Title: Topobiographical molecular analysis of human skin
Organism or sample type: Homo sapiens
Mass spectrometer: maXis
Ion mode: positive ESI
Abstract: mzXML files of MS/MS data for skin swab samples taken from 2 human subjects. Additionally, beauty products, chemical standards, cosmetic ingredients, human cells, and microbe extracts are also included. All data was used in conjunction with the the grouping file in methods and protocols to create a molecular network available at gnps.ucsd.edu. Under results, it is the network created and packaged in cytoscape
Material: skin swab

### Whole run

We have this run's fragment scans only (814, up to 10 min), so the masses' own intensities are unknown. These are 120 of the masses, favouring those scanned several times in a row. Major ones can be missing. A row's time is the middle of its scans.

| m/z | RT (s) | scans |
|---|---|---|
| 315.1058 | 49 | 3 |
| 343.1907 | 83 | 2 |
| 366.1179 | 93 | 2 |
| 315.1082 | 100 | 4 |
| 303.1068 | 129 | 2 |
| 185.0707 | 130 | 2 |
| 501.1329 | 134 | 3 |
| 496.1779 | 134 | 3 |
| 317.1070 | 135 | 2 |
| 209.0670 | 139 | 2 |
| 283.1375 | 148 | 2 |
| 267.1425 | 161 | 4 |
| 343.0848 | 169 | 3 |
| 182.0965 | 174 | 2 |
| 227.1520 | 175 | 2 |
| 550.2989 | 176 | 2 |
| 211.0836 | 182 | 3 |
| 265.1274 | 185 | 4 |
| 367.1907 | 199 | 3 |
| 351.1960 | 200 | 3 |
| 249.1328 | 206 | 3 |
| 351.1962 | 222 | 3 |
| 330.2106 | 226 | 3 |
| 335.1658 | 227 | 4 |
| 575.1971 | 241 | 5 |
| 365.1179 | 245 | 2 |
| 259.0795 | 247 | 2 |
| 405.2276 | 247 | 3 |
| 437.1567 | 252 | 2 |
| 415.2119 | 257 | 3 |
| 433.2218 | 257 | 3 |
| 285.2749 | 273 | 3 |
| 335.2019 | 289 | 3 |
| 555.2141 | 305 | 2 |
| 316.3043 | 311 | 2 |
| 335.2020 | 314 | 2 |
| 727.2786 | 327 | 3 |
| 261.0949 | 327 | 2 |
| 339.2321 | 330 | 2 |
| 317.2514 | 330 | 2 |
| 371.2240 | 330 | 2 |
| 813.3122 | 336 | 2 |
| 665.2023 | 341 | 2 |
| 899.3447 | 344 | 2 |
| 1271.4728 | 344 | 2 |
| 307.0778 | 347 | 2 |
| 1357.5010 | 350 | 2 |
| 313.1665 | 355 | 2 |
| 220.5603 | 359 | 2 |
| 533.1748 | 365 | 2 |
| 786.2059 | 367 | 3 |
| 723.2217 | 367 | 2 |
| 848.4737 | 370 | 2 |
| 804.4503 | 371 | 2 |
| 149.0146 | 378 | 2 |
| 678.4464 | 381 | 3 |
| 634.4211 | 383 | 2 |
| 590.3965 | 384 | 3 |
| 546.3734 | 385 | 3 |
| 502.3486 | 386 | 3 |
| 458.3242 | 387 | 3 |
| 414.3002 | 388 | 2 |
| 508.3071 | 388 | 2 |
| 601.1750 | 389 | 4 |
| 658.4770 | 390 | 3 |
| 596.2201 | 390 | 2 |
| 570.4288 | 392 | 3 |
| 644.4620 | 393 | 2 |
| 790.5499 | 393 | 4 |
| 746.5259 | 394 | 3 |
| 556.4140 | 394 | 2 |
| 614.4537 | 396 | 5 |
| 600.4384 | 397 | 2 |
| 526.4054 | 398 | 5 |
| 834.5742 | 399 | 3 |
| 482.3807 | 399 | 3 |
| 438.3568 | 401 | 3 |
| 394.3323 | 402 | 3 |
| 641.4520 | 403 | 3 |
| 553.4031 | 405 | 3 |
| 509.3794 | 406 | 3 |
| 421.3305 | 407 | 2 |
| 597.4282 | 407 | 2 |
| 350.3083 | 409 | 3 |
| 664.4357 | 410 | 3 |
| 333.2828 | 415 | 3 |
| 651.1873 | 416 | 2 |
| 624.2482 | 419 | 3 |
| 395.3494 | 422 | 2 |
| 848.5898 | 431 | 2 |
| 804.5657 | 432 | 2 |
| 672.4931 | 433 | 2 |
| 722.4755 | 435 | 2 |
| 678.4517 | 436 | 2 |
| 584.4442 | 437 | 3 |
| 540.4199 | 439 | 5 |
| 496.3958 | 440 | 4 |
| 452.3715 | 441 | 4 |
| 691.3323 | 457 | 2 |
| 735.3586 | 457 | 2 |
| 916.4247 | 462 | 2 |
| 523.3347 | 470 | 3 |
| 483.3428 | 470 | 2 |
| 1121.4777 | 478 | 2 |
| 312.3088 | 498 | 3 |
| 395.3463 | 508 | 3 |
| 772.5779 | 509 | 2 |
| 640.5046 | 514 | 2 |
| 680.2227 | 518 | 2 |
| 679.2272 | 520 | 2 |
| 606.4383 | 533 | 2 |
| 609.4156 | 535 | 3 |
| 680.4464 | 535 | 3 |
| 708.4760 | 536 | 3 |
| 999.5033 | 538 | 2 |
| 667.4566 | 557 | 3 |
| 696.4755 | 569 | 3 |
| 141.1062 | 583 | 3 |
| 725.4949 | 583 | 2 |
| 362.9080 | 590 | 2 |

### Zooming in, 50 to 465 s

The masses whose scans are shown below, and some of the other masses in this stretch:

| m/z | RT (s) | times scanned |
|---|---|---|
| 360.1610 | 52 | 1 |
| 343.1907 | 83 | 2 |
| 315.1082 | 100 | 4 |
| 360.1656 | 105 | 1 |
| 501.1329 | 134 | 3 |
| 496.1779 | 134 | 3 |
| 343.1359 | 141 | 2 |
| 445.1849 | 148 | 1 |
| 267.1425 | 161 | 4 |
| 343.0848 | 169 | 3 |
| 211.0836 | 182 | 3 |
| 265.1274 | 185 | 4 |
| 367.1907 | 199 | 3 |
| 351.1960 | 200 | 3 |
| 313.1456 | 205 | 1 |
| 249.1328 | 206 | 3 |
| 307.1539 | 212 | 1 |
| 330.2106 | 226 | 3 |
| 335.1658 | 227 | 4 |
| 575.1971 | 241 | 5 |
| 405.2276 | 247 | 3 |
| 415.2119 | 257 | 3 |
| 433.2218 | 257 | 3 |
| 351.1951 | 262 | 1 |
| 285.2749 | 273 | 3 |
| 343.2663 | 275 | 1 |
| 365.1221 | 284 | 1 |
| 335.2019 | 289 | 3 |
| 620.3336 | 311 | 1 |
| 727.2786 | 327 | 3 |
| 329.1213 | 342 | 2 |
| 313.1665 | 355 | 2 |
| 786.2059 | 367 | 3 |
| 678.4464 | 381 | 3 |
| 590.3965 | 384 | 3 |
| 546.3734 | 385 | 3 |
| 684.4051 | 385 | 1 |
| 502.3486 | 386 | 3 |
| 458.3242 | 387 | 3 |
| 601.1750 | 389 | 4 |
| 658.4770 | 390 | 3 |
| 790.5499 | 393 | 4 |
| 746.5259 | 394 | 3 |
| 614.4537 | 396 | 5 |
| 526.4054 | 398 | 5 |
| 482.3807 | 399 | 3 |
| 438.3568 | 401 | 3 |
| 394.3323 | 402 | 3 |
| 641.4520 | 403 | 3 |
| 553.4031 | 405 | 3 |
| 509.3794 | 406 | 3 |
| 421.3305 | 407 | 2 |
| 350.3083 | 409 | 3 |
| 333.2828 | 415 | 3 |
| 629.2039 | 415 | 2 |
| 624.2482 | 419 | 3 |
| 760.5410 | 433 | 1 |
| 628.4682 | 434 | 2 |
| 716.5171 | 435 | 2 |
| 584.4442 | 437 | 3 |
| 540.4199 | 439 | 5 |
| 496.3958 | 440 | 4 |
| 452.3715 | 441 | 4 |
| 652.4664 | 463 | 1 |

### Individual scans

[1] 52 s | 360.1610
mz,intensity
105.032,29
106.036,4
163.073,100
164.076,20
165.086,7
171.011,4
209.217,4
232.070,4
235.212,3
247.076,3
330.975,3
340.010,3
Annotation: Best ion formula, uncertain: C16H26NO8+. This scan alone may not settle the call.
Fragment ions:
- 105.032 C7H5O+
- 163.073 C10H11O2+ (C6H15NO6 lost)

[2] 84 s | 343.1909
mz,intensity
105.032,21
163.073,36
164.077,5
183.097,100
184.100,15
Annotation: Best ion formula, uncertain: C21H27O4+. Much of the strong signal is not assigned to this ion.

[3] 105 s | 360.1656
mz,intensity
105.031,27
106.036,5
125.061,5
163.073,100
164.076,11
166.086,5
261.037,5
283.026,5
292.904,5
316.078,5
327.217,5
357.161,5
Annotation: Ion C16H26NO8+, likely [M+NH4]+ of C16H22O8; structure open. This scan alone may not settle the call.
Fragment ions:
- 105.031 C7H5O+
- 163.073 C10H11O2+ (C6H15NO6 lost)
- 166.086 C9H12NO2+ (C7H14O6 lost)

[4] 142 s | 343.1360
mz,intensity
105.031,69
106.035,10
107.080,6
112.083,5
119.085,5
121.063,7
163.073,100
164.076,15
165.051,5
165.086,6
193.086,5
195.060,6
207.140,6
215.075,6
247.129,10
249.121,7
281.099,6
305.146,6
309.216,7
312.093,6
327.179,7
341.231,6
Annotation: Best ion formula, uncertain: C16H23O8+.
Fragment ions:
- 105.031 C7H5O+
- 119.085 C9H11+
- 121.063 C8H9O+
- 163.073 C10H11O2+ (C6H12O6 lost)
- 193.086 C11H13O3+ (C5H10O5 lost)
- 215.075 C6H15O8+ (C10H8 lost)
- 247.129 C15H19O3+ (CH4O5 lost)
- 281.099 C14H17O6+ (C2H6O2 lost)
Chance of each structure for C16H22O8 [M+H]+:
- O=C(OCCCOC1OC(CO)C(O)C(O)C1O)c1ccccc1 (in silico) 0.10
- something else 0.90

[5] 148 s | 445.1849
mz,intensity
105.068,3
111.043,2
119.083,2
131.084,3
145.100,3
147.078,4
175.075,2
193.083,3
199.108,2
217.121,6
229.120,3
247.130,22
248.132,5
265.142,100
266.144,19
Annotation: Best ion formula, uncertain: C22H30NaO8+. This scan alone may not settle the call.

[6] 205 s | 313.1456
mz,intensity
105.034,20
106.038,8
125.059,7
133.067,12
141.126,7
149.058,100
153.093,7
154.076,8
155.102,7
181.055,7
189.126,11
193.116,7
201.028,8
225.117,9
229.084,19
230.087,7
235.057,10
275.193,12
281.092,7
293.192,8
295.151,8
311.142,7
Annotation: Best ion formula, uncertain: C19H21O4+. This scan alone may not settle the call.
Fragment ions:
- 105.034 C7H5O+
- 125.059 C7H9O2+ (C12H12O2 lost)
- 149.058 C9H9O2+ (C10H12O2 lost)
- 189.126 C13H17O+ (C6H4O3 lost)
- 229.084 C14H13O3+ (C5H8O lost)

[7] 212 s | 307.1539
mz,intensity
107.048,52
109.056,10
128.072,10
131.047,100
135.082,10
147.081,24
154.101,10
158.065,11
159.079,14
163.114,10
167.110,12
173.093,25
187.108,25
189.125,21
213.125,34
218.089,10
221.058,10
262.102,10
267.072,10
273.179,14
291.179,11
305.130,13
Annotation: Best ion formula, uncertain: C17H23O5+. This scan alone may not settle the call.
Fragment ions:
- 107.048 C7H7O+
- 131.047 C9H7O+ (C8H16O4 lost)
- 147.081 C10H11O+ (C7H12O4 lost)
- 159.079 C11H11O+ (C6H12O4 lost)
- 189.125 C13H17O+ (C4H6O4 lost)
- 213.125 C15H17O+ (C2H6O4 lost)

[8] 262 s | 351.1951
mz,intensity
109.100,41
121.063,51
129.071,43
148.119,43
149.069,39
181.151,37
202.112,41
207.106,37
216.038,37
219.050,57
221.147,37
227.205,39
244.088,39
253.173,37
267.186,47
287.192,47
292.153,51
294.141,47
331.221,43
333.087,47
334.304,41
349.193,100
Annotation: Best ion formula, uncertain: C21H28NaO3+. Another ion of the same compound would help confirm this.

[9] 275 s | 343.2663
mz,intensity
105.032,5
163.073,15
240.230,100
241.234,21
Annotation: Best ion formula, uncertain: C19H36NO4+. The selected precursor is its M+1 isotope peak.

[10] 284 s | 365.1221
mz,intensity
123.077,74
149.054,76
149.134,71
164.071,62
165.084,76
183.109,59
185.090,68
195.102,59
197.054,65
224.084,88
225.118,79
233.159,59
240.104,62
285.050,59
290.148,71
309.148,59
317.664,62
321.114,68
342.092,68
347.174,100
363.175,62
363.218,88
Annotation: Best ion formula, uncertain: C16H22NaO8+. Another ion of the same compound would help confirm this.

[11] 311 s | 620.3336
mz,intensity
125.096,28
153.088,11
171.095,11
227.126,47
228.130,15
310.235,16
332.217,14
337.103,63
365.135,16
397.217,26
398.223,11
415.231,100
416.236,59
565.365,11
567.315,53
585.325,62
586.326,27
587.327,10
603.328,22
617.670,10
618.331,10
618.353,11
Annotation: Best ion formula, uncertain: C30H51O13+. The selected precursor is its M+1 isotope peak.

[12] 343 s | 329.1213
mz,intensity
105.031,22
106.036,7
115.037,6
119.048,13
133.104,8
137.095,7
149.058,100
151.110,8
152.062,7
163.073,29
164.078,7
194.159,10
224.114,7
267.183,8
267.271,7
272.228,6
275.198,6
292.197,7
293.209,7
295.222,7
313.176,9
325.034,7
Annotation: Ion C16H17N4O4+, likely [M+H]+ of C16H16N4O4; structure open. This scan alone may not settle the call.
Fragment ions:
- 119.048 C8H7O+
- 137.095 C9H13O+ (C7H4N4O3 lost)
- 149.058 C9H9O2+ (C7H8N4O2 lost)

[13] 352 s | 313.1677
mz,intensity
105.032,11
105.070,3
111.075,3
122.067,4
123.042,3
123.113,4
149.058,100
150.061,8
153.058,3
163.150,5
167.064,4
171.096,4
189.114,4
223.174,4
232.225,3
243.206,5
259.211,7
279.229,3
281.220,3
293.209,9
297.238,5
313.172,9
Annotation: Best ion formula, uncertain: C17H21N4O2+. This scan alone may not settle the call.
Fragment ions:
- 105.032 C7H5O+
- 149.058 C9H9O2+ (C8H12N4 lost)
Chance of each structure for C17H20N4O2 [M+H]+:
- c1cnc(N2CCN(Cc3ccc4c(c3)OCCO4)CC2)nc1 0.24
- something else 0.76

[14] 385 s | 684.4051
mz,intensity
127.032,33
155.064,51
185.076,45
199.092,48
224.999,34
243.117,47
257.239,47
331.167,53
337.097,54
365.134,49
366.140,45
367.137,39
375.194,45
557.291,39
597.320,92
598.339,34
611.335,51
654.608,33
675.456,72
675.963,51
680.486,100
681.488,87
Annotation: Best ion formula, uncertain: C32H63NO12P+. Another ion of the same compound would help confirm this.
Fragment ions:
- 243.117 C19H15+

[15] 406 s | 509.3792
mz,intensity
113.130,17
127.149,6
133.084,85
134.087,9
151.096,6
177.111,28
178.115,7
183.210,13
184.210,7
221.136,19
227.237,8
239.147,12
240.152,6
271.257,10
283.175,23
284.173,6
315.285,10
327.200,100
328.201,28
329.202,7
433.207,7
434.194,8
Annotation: Best ion formula, uncertain: C30H53O6+. This scan alone may not settle the call.
Fragment ions:
- 113.130 C8H17+
- 127.149 C9H19+
- 151.096 C6H15O4+
- 183.210 C13H27+
- 227.237 C15H31O+
- 239.147 C10H23O6+
- 315.285 C19H39O3+ (C11H14O3 lost)

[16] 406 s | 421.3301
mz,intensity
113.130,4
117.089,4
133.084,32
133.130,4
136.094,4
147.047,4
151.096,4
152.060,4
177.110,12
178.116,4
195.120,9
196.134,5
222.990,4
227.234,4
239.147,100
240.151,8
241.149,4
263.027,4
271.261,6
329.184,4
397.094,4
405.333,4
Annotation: Best ion formula, uncertain: C26H45O4+. This scan alone may not settle the call. Much of the strong signal is not assigned to this ion.

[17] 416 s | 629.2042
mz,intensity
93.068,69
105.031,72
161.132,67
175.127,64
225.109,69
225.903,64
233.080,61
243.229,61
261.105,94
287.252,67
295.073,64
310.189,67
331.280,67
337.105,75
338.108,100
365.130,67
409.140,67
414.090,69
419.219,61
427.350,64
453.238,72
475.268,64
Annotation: Best ion formula, uncertain: C26H38NaO16+. Another ion of the same compound would help confirm this.

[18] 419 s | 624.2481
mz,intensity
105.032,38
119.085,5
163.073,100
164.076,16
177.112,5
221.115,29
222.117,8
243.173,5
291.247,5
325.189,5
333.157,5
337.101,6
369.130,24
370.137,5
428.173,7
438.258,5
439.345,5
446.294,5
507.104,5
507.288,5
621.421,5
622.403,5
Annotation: Best ion formula, uncertain: C26H42NO16+. This scan alone may not settle the call.
Fragment ions:
- 105.032 C7H5O+
- 119.085 C9H11+
- 163.073 C10H11O2+
- 177.112 C8H17O4+
- 221.115 C13H17O3+
- 243.173 C17H23O+
- 337.101 C20H17O5+
- 370.137 C13H24NO11+

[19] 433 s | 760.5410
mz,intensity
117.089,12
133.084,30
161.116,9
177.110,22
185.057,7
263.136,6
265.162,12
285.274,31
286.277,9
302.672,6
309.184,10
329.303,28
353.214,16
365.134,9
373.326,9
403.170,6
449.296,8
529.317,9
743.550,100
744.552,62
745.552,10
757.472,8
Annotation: Best ion formula, uncertain: C37H78NO14+.

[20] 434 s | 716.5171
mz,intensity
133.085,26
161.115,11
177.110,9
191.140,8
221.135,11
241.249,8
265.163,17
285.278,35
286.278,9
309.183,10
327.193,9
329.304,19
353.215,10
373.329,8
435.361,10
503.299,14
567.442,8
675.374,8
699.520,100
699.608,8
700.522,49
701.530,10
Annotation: Best ion formula, uncertain: C35H74NO13+.
Fragment ions:
- 133.085 C6H13O3+
- 161.115 C8H17O3+
- 177.110 C8H17O4+
- 191.140 C13H19O+
- 221.135 C10H21O5+
- 241.249 C16H33O+
- 265.163 C12H25O6+
- 285.278 C18H37O2+
- 309.183 C21H25O2+
- 327.193 C21H27O3+
- 329.304 C20H41O3+
- 353.215 C16H33O8+
- 373.329 C22H45O4+
- 435.361 C24H51O6+
- 503.299 C22H47O12+
- 567.442 C30H63O9+ (C5H11NO4 lost)
Chance of each structure for C35H70O13 [M+NH4]+:
- CCCCCCCCCCCCCCOCCOCCOCCOCCOCCOCCOCCOCCOCCOCCOC(=O)O (in silico) 0.14
- something else 0.86

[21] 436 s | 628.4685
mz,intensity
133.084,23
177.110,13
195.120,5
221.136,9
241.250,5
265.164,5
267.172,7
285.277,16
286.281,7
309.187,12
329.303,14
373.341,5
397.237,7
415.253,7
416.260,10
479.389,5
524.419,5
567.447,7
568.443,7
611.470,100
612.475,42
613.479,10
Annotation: Best ion formula, uncertain: C34H66N3O5S+.
Fragment ions:
- 241.250 C16H33O+
- 285.277 C18H37O2+
- 309.187 C18H29O2S+
- 329.303 C20H41O3+
- 397.237 C22H37O4S+
- 415.253 C22H39O5S+
- 416.260 C20H38N3O4S+
- 568.443 C32H62N3O3S+ (C2H4O2 lost)
Chance of each structure for C34H65N3O5S [M+H]+:
- Squalamine, CC(C)C(CCC(C)C1CCC2C3C(O)CC4CC(NCCCNCCCCN)CCC4(C)C3CCC12C)OS(=O)(=O)O 0.35
- something else 0.65

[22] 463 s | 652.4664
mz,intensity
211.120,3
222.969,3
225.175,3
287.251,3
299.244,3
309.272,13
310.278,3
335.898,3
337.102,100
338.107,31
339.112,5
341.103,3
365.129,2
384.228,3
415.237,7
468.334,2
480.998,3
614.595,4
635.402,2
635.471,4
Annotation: Best ion formula, uncertain: C35H68NNaO6P+. Another ion of the same compound would help confirm this.

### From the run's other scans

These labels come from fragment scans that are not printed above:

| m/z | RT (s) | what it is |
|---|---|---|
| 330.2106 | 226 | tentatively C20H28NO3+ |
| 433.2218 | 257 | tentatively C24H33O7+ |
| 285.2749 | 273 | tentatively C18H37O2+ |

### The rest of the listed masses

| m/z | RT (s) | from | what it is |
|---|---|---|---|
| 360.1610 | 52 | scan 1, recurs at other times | tentatively C16H26NO8+ (perhaps background, or a peak's tail) |
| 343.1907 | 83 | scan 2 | tentatively C21H27O4+ (the spectrum may be mixed) |
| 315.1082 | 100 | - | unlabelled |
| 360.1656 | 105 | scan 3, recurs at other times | probably C16H22O8 [M+NH4]+ (perhaps background, or a peak's tail) |
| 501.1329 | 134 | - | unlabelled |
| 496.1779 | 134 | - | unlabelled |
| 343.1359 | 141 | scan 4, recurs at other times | tentatively C16H23O8+ (perhaps background, or a peak's tail) |
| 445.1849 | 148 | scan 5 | tentatively C22H30NaO8+ |
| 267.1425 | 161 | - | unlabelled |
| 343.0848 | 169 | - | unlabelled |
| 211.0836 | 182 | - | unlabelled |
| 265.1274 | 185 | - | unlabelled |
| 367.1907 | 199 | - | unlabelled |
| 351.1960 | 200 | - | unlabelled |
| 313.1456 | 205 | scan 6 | tentatively C19H21O4+ |
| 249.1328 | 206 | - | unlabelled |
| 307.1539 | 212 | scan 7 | tentatively C17H23O5+ |
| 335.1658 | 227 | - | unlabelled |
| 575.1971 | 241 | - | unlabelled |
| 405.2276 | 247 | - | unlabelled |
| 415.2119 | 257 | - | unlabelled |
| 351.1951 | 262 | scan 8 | tentatively C21H28NaO3+ |
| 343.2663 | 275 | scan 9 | perhaps an isotope peak of C19H36NO4+ |
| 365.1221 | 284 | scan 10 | tentatively C16H22NaO8+ |
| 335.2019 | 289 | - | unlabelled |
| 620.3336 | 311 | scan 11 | perhaps an isotope peak of C30H51O13+ |
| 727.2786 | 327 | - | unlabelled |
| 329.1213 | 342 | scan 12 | probably C16H16N4O4 [M+H]+ |
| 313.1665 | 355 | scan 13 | tentatively C17H21N4O2+ |
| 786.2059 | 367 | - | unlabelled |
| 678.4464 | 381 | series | likely a PEG-type polymer or detergent, one of a series with steps of C2H4O |
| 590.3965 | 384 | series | likely a PEG-type polymer or detergent, one of a series with steps of C2H4O |
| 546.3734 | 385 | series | likely a PEG-type polymer or detergent, one of a series with steps of C2H4O |
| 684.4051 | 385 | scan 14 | tentatively C32H63NO12P+ |
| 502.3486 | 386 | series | likely a PEG-type polymer or detergent, one of a series with steps of C2H4O |
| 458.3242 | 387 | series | likely a PEG-type polymer or detergent, one of a series with steps of C2H4O |
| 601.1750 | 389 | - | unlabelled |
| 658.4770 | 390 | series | likely a PEG-type polymer or detergent, one of a series with steps of C2H4O |
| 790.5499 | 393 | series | likely a PEG-type polymer or detergent, one of a series with steps of C2H4O |
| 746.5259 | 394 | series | likely a PEG-type polymer or detergent, one of a series with steps of C2H4O |
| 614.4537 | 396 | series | likely a PEG-type polymer or detergent, one of a series with steps of C2H4O |
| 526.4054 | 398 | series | likely a PEG-type polymer or detergent, one of a series with steps of C2H4O |
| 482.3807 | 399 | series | likely a PEG-type polymer or detergent, one of a series with steps of C2H4O |
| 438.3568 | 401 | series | likely a PEG-type polymer or detergent, one of a series with steps of C2H4O |
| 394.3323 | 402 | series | likely a PEG-type polymer or detergent, one of a series with steps of C2H4O |
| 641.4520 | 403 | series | likely a PEG-type polymer or detergent, one of a series with steps of C2H4O |
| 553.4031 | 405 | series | likely a PEG-type polymer or detergent, one of a series with steps of C2H4O |
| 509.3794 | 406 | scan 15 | tentatively C30H53O6+, in a PEG-type series, so probably a contaminant |
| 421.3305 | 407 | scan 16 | tentatively C26H45O4+ (the spectrum may be mixed), in a PEG-type series, so probably a contaminant |
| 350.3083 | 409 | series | likely a PEG-type polymer or detergent, one of a series with steps of C2H4O |
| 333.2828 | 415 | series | likely a PEG-type polymer or detergent, one of a series with steps of C2H4O |
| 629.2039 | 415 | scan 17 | tentatively C26H38NaO16+ |
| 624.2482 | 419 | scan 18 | tentatively C26H42NO16+ |
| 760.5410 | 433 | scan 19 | tentatively C37H78NO14+, in a PEG-type series, so probably a contaminant |
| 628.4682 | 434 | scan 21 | tentatively C34H66N3O5S+ |
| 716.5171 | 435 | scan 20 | tentatively C35H74NO13+, in a PEG-type series, so probably a contaminant |
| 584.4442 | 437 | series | likely a PEG-type polymer or detergent, one of a series with steps of C2H4O |
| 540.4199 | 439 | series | likely a PEG-type polymer or detergent, one of a series with steps of C2H4O |
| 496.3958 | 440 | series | likely a PEG-type polymer or detergent, one of a series with steps of C2H4O |
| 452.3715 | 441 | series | likely a PEG-type polymer or detergent, one of a series with steps of C2H4O |
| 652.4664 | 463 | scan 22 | tentatively C35H68NNaO6P+ |